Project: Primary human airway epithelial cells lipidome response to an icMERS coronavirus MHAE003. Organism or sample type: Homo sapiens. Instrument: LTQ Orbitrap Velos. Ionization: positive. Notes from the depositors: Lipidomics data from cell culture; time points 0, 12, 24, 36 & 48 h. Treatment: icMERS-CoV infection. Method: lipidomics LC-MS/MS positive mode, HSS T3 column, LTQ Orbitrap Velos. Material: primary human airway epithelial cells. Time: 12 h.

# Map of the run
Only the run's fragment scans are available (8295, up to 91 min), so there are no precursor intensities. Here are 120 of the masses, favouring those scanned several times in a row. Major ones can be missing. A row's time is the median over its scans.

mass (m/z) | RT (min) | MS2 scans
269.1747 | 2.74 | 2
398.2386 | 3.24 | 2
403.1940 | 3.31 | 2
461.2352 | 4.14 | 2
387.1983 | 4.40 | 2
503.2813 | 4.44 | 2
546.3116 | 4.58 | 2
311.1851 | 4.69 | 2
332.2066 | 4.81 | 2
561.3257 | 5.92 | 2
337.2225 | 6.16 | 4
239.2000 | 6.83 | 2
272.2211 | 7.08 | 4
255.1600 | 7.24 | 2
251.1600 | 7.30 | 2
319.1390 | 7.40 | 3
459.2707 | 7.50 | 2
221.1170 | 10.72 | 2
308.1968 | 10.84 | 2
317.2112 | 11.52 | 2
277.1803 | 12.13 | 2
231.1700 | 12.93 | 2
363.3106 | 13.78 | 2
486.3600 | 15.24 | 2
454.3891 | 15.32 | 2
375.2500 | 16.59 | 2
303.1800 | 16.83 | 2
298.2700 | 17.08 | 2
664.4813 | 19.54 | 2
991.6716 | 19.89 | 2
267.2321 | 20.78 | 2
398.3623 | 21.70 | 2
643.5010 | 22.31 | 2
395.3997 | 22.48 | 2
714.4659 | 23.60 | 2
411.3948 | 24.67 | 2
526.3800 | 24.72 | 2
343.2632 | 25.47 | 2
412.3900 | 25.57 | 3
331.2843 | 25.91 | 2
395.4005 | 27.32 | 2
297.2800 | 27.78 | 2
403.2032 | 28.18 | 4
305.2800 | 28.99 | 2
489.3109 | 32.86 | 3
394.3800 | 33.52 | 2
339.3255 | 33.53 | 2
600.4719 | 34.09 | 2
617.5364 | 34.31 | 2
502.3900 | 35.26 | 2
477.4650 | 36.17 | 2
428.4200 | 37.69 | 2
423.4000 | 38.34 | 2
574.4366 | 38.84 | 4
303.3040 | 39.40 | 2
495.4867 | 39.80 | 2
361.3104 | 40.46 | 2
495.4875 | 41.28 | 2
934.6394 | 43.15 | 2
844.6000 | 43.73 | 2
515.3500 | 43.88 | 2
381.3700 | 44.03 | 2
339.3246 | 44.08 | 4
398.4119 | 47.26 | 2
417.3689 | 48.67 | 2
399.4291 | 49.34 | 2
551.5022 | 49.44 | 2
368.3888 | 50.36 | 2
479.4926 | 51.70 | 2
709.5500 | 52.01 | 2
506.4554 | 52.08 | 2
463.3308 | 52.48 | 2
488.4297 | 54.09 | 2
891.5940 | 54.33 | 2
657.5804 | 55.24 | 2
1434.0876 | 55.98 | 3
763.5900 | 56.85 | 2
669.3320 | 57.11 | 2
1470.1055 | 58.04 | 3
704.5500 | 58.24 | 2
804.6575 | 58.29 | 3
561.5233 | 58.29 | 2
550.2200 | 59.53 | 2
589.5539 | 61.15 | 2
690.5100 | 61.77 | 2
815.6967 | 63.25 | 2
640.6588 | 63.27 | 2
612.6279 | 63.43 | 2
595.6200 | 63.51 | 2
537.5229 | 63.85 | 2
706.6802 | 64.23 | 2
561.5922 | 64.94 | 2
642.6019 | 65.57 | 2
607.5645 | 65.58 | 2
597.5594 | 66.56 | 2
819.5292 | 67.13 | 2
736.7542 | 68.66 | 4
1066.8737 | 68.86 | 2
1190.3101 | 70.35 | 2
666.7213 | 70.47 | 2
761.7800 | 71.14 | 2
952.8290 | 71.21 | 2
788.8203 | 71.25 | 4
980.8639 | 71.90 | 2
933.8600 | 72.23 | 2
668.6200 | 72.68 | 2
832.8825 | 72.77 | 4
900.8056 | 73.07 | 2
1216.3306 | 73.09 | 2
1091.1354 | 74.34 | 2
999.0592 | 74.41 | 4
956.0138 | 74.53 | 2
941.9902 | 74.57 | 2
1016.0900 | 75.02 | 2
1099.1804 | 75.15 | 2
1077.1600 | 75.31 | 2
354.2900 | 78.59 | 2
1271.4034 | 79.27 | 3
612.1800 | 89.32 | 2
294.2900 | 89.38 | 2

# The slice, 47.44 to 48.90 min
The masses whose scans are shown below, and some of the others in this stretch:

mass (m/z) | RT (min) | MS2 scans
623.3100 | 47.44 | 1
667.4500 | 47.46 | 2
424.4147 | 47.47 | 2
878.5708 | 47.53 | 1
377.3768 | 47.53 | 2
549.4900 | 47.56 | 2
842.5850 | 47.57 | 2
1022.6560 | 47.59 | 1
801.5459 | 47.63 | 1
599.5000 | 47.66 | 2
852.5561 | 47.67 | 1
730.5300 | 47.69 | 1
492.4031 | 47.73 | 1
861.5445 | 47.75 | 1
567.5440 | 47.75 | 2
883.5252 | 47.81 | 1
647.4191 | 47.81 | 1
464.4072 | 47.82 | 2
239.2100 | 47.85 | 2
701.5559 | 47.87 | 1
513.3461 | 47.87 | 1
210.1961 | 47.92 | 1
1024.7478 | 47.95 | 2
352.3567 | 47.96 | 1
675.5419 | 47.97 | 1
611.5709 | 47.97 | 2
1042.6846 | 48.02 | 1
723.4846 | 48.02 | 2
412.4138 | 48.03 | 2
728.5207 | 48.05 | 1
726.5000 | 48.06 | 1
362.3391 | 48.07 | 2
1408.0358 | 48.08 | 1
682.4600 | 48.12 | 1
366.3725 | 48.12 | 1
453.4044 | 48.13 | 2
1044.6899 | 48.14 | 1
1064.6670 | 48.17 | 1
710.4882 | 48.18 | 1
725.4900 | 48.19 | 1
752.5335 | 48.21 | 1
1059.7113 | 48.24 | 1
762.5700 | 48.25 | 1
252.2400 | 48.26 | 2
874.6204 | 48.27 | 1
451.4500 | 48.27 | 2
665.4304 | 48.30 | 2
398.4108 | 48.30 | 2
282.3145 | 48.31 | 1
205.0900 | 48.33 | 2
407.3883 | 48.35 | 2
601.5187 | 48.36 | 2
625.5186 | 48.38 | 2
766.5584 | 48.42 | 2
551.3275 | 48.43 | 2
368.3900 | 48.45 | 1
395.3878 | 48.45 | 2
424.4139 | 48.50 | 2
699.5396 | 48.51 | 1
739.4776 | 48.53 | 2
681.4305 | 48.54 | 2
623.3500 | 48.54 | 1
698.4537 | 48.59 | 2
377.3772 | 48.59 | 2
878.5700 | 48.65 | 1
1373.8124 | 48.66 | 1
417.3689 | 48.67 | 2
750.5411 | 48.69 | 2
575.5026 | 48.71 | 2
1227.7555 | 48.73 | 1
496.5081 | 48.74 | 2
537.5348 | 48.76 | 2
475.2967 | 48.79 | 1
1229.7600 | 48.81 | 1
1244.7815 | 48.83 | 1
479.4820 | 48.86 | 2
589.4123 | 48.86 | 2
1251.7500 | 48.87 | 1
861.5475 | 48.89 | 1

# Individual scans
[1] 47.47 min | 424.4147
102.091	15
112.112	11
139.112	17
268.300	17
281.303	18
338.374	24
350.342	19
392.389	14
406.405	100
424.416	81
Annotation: Ion formula probably C27H54NO2+. Confidence 0.83.
Peak assignments: m/z 102.091 C5H12NO+; m/z 112.112 C7H14N+; m/z 139.112 C9H15O+; m/z 268.300 C18H38N+; m/z 350.342 C23H44NO+ (loss of C4H10O); m/z 392.389 C26H50NO+ (loss of CH4O); m/z 406.405 C27H52NO+ (loss of H2O); m/z 424.416 C27H54NO2+ (precursor)

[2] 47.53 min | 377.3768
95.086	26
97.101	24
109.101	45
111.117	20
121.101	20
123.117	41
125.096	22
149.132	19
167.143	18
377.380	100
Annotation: Ion formula probably C26H49O+. Confidence 0.81.
Peak assignments: m/z 95.086 C7H11+; m/z 97.101 C7H13+; m/z 109.101 C8H13+; m/z 111.117 C8H15+; m/z 121.101 C9H13+; m/z 123.117 C9H15+; m/z 125.096 C8H13O+; m/z 149.132 C11H17+; m/z 167.143 C11H19O+; m/z 377.380 C26H49O+ (precursor)

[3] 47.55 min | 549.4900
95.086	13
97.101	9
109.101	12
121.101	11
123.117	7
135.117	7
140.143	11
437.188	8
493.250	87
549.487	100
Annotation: Ion formula probably C35H65O4+.

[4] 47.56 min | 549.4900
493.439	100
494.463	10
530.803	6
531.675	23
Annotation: Ion formula probably C35H65O4+. This scan alone may not settle the call.

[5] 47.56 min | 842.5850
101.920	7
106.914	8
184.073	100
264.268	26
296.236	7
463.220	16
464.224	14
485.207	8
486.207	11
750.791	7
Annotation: Ion formula probably C46H85NO10P+. This scan alone may not settle the call. Confidence 0.71.
Peak assignments: m/z 184.073 C5H15NO4P+; m/z 264.268 C18H34N+

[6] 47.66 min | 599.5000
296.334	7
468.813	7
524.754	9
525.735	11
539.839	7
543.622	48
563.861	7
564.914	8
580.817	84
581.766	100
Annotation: Likely inorganic or metal-containing ion. Confidence 0.65.

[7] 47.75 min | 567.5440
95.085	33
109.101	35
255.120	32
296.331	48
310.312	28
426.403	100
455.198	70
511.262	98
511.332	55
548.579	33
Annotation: Low-mass fragments fit 109.101 C8H13+, 95.085 C7H11+.

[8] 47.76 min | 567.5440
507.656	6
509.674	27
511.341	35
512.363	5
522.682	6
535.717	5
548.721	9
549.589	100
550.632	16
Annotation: Likely inorganic or metal-containing ion. Confidence 0.65.

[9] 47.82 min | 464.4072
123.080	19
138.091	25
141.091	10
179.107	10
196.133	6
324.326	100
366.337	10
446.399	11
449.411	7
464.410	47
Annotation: C29H54NO3+; most likely C29H53NO3 as [M+H]+. No structure assigned. Confidence 0.82.
Peak assignments: m/z 123.080 C8H11O+; m/z 138.091 C8H12NO+; m/z 141.091 C8H13O2+; m/z 179.107 C11H15O2+; m/z 196.133 C11H18NO2+; m/z 324.326 C21H42NO+; m/z 366.337 C23H44NO2+ (loss of C6H10O); m/z 446.399 C29H52NO2+ (loss of H2O); m/z 464.410 C29H54NO3+ (precursor)

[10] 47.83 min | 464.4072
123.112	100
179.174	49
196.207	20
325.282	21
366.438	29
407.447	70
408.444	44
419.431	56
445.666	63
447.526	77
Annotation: Ion formula C29H54NO3+; adduct and structure open. This scan alone may not settle the call. Much of the strong signal is not assigned to this ion.

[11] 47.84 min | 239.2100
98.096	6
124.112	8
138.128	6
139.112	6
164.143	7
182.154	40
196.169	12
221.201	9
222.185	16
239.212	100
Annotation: Ion formula C14H27N2O+; adduct and structure open. Confidence 0.95.
Peak assignments: m/z 98.096 C6H12N+; m/z 124.112 C8H14N+; m/z 138.128 C9H16N+; m/z 139.112 C9H15O+; m/z 164.143 C11H18N+ (loss of C3H9NO); m/z 182.154 C11H20NO+ (loss of C3H7N); m/z 196.169 C12H22NO+ (loss of C2H5N); m/z 221.201 C14H25N2+ (loss of H2O); m/z 222.185 C14H24NO+ (loss of NH3); m/z 239.212 C14H27N2O+ (precursor)

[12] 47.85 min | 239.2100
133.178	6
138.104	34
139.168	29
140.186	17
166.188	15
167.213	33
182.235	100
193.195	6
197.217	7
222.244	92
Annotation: Ion formula C14H27N2O+; adduct and structure open. This scan alone may not settle the call. Much of the strong signal is not assigned to this ion.

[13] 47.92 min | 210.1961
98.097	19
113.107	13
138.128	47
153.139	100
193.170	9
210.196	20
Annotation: C12H24N3+; most likely C12H23N3 as [M+H]+. No structure assigned. Confidence 0.85.
Peak assignments: m/z 98.097 C6H12N+; m/z 113.107 C6H13N2+ (loss of C6H11N); m/z 138.128 C9H16N+ (loss of C3H8N2); m/z 153.139 C9H17N2+ (loss of C3H7N); m/z 193.170 C12H21N2+ (loss of NH3); m/z 210.196 C12H24N3+ (precursor)

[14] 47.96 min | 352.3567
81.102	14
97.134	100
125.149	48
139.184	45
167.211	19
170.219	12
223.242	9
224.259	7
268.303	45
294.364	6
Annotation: Ion formula probably C23H46NO+. This scan alone may not settle the call. Much of the strong signal is not assigned to this ion.

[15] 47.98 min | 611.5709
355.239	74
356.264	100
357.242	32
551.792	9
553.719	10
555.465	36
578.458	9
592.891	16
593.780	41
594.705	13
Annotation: Likely siloxane background ion. This scan alone may not settle the call. Confidence 0.93.

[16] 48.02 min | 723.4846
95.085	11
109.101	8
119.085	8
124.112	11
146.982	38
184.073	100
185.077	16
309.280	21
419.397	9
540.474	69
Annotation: Low-mass fragments fit 124.112 C8H14N+, 119.085 C9H11+, 109.101 C8H13+, 95.085 C7H11+.

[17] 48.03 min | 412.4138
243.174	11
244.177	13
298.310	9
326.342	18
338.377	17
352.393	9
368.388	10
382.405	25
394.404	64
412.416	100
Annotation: C26H54NO2+; most likely C26H53NO2 as [M+H]+. No structure assigned. Confidence 0.83.
Peak assignments: m/z 298.310 C19H40NO+; m/z 326.342 C21H44NO+ (loss of C5H10O); m/z 338.377 C23H48N+ (loss of C3H6O2); m/z 352.393 C24H50N+ (loss of C2H4O2); m/z 368.388 C24H50NO+ (loss of C2H4O); m/z 382.405 C25H52NO+ (loss of CH2O); m/z 394.404 C26H52NO+ (loss of H2O); m/z 412.416 C26H54NO2+ (precursor)

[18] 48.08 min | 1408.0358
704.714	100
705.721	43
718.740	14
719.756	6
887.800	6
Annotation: Ion formula probably C76H149N2O16P2+. Another ion of the same compound would help confirm this. Much of the strong signal is not assigned to this ion.

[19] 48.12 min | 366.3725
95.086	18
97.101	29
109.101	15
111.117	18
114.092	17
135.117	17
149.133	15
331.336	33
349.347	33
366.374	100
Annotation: C24H48NO+; most likely C24H47NO as [M+H]+. No structure assigned. Confidence 0.98. Class: Fatty Acyls.
Peak assignments: m/z 95.086 C7H11+; m/z 97.101 C7H13+; m/z 109.101 C8H13+; m/z 111.117 C8H15+; m/z 114.092 C6H12NO+; m/z 135.117 C10H15+; m/z 149.133 C11H17+; m/z 331.336 C24H43+ (loss of H2O + NH3); m/z 349.347 C24H45O+ (loss of NH3); m/z 366.374 C24H48NO+ (precursor)

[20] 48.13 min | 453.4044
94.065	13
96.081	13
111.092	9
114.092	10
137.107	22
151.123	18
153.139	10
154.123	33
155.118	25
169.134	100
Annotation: C27H53N2O3+; most likely C27H52N2O3 as [M+H]+. No structure assigned. Confidence 0.80.
Peak assignments: m/z 94.065 C6H8N+; m/z 96.081 C6H10N+; m/z 111.092 C6H11N2+; m/z 114.092 C6H12NO+; m/z 137.107 C8H13N2+; m/z 151.123 C9H15N2+; m/z 153.139 C9H17N2+; m/z 154.123 C9H16NO+; m/z 155.118 C8H15N2O+; m/z 169.134 C9H17N2O+

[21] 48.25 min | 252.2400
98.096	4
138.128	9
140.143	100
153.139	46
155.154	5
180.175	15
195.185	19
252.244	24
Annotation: C15H30N3+; most likely C15H29N3 as [M+H]+. No structure assigned. Confidence 0.76.
Peak assignments: m/z 98.096 C6H12N+; m/z 138.128 C9H16N+; m/z 140.143 C9H18N+; m/z 153.139 C9H17N2+ (loss of C6H13N); m/z 155.154 C9H19N2+ (loss of C6H11N); m/z 180.175 C12H22N+ (loss of C3H8N2); m/z 195.185 C12H23N2+ (loss of C3H7N); m/z 252.244 C15H30N3+ (precursor)

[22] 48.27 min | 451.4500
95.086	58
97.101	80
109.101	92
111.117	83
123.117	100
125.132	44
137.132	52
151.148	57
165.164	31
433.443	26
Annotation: Level 4: C30H59O2+.
Peak assignments: m/z 95.086 C7H11+; m/z 97.101 C7H13+; m/z 109.101 C8H13+; m/z 111.117 C8H15+; m/z 123.117 C9H15+; m/z 125.132 C9H17+; m/z 137.132 C10H17+; m/z 151.148 C11H19+; m/z 165.164 C12H21+; m/z 433.443 C30H57O+ (loss of H2O)

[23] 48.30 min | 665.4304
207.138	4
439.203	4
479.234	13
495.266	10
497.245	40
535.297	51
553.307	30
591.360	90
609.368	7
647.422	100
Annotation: Mass differences fit H2O to 647.422. Candidate ion formulas, none certain: C34H67O8P2+, score 0.57; C41H62O5P+, score 0.20; C43H57N2O4+, score 0.12. The first would be C34H66O8P2 as [M+H]+. Assuming C34H67O8P2+: fragment formulas: 647.422 C34H65O7P2+, 609.368 C30H59O8P2+, 591.360 C30H57O7P2+, 553.307 C26H51O8P2+, 535.297 C26H49O7P2+, 497.245 C22H43O8P2+, 495.266 C23H45O7P2+, 479.234 C22H41O7P2+, 439.203 C19H37O7P2+, 207.138 C13H19O2+.

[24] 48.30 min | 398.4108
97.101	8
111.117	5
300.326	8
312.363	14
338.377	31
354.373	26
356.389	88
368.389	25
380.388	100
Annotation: Low-mass fragments fit 111.117 C8H15+, 97.101 C7H13+.

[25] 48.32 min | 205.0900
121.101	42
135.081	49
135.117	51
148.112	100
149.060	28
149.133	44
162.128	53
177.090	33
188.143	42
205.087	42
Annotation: Not annotated.

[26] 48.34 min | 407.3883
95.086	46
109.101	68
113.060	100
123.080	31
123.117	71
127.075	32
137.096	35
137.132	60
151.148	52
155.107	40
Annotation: Ion formula C27H51O2+; adduct and structure open. Confidence 0.94.
Peak assignments: m/z 95.086 C7H11+; m/z 109.101 C8H13+; m/z 113.060 C6H9O2+; m/z 123.080 C8H11O+; m/z 123.117 C9H15+; m/z 127.075 C7H11O2+; m/z 137.096 C9H13O+; m/z 137.132 C10H17+; m/z 151.148 C11H19+; m/z 155.107 C9H15O2+

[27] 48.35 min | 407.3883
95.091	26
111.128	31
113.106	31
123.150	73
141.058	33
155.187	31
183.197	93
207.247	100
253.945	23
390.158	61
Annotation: Ion formula C27H51O2+; adduct and structure open. This scan alone may not settle the call. Much of the strong signal is not assigned to this ion.

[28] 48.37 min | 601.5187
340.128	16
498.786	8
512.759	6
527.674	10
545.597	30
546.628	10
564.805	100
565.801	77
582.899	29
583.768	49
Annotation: Likely inorganic or metal-containing ion. Confidence 0.65.

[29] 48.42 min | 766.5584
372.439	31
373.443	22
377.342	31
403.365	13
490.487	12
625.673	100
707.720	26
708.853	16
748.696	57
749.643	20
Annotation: Ion formula probably C40H81NO10P+. Much of the strong signal is not assigned to this ion.

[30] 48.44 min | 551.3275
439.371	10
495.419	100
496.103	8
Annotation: Ion formula C34H48O4P+; adduct and structure open. This scan alone may not settle the call. Much of the strong signal is not assigned to this ion.

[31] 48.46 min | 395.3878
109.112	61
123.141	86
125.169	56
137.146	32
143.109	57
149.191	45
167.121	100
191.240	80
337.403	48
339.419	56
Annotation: Ion formula C26H51O2+; adduct and structure open. This scan alone may not settle the call. Much of the strong signal is not assigned to this ion.

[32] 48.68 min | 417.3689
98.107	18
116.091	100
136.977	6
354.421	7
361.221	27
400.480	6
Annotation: Ion formula probably C26H50NaO2+. Another ion of the same compound would help confirm this. Much of the strong signal is not assigned to this ion.

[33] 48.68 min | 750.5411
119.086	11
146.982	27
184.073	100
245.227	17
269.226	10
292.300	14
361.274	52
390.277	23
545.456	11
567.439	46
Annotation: Ion formula C43H77NO7P+; adduct and structure open. Confidence 1.00. Class: Glycerophospholipids.
Peak assignments: m/z 119.086 C9H11+; m/z 184.073 C5H15NO4P+; m/z 245.227 C18H29+; m/z 269.226 C20H29+; m/z 292.300 C20H38N+; m/z 361.274 C23H37O3+; m/z 545.456 C35H61O4+

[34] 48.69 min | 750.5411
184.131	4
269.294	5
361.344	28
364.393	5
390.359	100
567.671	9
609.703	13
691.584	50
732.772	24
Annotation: Ion formula C43H77NO7P+; adduct and structure open. This scan alone may not settle the call.

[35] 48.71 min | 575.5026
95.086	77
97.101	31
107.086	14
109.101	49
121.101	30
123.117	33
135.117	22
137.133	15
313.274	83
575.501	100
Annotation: C37H67O4+; most likely C37H68O5 as [M+H-H2O]+. No structure assigned. Confidence 0.92. Class: Glycerolipids.
Peak assignments: m/z 95.086 C7H11+; m/z 97.101 C7H13+; m/z 107.086 C8H11+; m/z 109.101 C8H13+; m/z 121.101 C9H13+; m/z 123.117 C9H15+; m/z 135.117 C10H15+; m/z 137.133 C10H17+; m/z 313.274 C19H37O3+; m/z 575.501 C37H67O4+ (precursor)

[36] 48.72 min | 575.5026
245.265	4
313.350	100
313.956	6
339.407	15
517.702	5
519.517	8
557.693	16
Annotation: Ion formula C37H67O4+; adduct and structure open. This scan alone may not settle the call. Much of the strong signal is not assigned to this ion.

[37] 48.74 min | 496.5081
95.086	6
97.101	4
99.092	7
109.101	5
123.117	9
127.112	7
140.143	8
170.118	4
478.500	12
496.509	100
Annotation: Ion formula probably C32H66NO2+. This scan alone may not settle the call. Confidence 0.63.
Peak assignments: m/z 95.086 C7H11+; m/z 97.101 C7H13+; m/z 109.101 C8H13+; m/z 123.117 C9H15+; m/z 127.112 C8H15O+; m/z 140.143 C9H18N+; m/z 478.500 C32H64NO+ (loss of H2O); m/z 496.509 C32H66NO2+ (precursor)

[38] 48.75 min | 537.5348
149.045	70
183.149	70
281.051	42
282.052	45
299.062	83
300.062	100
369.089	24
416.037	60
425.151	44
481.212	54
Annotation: Unknown.

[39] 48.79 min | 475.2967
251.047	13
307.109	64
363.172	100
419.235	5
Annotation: C28H44O4P+; most likely C28H43O4P as [M+H]+. No structure assigned. Confidence 0.98. Class: Organic phosphoric acids and derivatives.
Chance of each structure for C28H43O4P [M+H]+: bis(2,4-ditert-butylphenyl) hydrogen phosphate, CC(C)(C)c1ccc(OP(=O)(O)Oc2ccc(C(C)(C)C)cc2C(C)(C)C)c(C(C)(C)C)c1: 35%; something else: 65%
Peak assignments: m/z 251.047 C12H12O4P+; m/z 307.109 C16H20O4P+; m/z 363.172 C20H28O4P+; m/z 419.235 C24H36O4P+ (loss of C4H8)

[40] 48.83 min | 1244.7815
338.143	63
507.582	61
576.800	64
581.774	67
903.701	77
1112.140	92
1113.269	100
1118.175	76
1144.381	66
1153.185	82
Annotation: Ion formula probably C60H114N3O23+. Another ion of the same compound would help confirm this. Much of the strong signal is not assigned to this ion.

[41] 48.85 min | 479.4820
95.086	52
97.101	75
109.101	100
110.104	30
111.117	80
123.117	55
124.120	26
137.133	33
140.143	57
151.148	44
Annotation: Low-mass fragments fit 151.148 C11H19+, 140.143 C9H18N+, 137.133 C10H17+, 123.117 C9H15+, 111.117 C8H15+, 109.101 C8H13+, 97.101 C7H13+, 95.086 C7H11+.

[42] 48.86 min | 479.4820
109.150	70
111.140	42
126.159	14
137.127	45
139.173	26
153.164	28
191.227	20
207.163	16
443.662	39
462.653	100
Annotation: Ion formula probably C32H63O2+. Another ion of the same compound would help confirm this. Much of the strong signal is not assigned to this ion.

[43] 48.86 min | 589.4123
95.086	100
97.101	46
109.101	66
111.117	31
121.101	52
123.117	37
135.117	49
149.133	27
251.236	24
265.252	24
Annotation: Low-mass fragments fit 149.133 C11H17+, 135.117 C10H15+, 123.117 C9H15+, 121.101 C9H13+, 111.117 C8H15+, 109.101 C8H13+, 97.101 C7H13+, 95.086 C7H11+. Candidate ion formulas, none certain: C32H61O7S+, score 0.16; C35H57O7+, score 0.08.

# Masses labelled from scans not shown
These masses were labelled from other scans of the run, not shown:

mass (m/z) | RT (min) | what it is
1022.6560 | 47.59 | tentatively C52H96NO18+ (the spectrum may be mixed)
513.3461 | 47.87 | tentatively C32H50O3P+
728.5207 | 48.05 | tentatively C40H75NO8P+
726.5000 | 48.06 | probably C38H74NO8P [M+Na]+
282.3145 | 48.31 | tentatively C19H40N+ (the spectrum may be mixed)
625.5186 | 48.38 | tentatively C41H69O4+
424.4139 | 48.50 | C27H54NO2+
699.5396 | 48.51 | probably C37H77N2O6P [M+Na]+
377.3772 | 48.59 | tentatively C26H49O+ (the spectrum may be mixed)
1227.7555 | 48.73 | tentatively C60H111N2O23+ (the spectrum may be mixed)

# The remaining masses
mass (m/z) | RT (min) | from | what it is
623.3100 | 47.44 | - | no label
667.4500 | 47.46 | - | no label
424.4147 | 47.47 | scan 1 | tentatively C27H54NO2+
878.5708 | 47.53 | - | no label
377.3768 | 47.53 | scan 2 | tentatively C26H49O+
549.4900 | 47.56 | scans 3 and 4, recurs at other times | tentatively C35H65O4+ (perhaps background, or a peak's tail)
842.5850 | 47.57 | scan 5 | tentatively C46H85NO10P+
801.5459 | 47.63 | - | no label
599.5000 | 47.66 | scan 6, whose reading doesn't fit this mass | no label
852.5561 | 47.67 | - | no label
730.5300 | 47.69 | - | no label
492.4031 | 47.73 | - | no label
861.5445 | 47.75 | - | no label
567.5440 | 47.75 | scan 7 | no label
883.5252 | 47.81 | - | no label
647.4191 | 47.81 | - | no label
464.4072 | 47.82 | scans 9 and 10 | probably C29H53NO3 [M+H]+
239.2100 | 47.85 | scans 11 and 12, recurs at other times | C14H27N2O+ (perhaps background, or a peak's tail)
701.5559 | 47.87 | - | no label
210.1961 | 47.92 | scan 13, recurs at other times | probably C12H23N3 [M+H]+ (perhaps background, or a peak's tail)
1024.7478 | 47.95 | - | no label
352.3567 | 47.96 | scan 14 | tentatively C23H46NO+ (the spectrum may be mixed)
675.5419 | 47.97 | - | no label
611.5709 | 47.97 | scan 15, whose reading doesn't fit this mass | no label
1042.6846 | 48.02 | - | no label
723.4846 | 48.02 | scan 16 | no label
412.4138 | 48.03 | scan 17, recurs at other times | probably C26H53NO2 [M+H]+ (perhaps background, or a peak's tail)
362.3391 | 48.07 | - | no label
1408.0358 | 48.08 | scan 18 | tentatively C76H149N2O16P2+ (the spectrum may be mixed)
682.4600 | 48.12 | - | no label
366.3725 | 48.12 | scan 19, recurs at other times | probably C24H47NO [M+H]+ (perhaps background, or a peak's tail)
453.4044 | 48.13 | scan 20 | probably C27H52N2O3 [M+H]+
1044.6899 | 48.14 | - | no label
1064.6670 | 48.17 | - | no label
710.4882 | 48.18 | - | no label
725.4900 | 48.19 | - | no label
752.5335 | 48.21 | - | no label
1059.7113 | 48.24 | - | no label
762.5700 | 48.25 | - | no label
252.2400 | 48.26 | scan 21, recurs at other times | probably C15H29N3 [M+H]+ (perhaps background, or a peak's tail)
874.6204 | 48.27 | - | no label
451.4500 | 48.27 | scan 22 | C30H59O2+
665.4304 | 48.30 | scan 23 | no label
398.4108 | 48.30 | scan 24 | no label
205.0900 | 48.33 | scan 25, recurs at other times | no label (perhaps background, or a peak's tail)
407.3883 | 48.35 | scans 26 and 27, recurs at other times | C27H51O2+ (perhaps background, or a peak's tail)
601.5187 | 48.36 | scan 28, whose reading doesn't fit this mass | no label
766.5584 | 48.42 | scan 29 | tentatively C40H81NO10P+ (the spectrum may be mixed)
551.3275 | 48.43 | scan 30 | probably C34H48O4P+ (the spectrum may be mixed)
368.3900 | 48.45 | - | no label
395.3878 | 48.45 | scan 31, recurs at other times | probably C26H51O2+ (the spectrum may be mixed) (perhaps background, or a peak's tail)
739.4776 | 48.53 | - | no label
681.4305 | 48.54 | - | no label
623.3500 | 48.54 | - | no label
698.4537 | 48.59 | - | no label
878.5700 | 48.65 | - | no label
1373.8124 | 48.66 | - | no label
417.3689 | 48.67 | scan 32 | tentatively C26H50NaO2+ (the spectrum may be mixed)
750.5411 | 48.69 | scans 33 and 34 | C43H77NO7P+
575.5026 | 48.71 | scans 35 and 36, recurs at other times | probably C37H68O5 [M+H-H2O]+ (perhaps background, or a peak's tail)
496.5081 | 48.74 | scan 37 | tentatively C32H66NO2+
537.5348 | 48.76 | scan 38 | no label
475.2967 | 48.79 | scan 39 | probably C28H43O4P [M+H]+
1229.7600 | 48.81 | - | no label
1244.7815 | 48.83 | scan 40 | tentatively C60H114N3O23+ (the spectrum may be mixed)
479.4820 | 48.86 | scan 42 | tentatively C32H63O2+ (the spectrum may be mixed)
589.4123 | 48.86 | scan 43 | no label
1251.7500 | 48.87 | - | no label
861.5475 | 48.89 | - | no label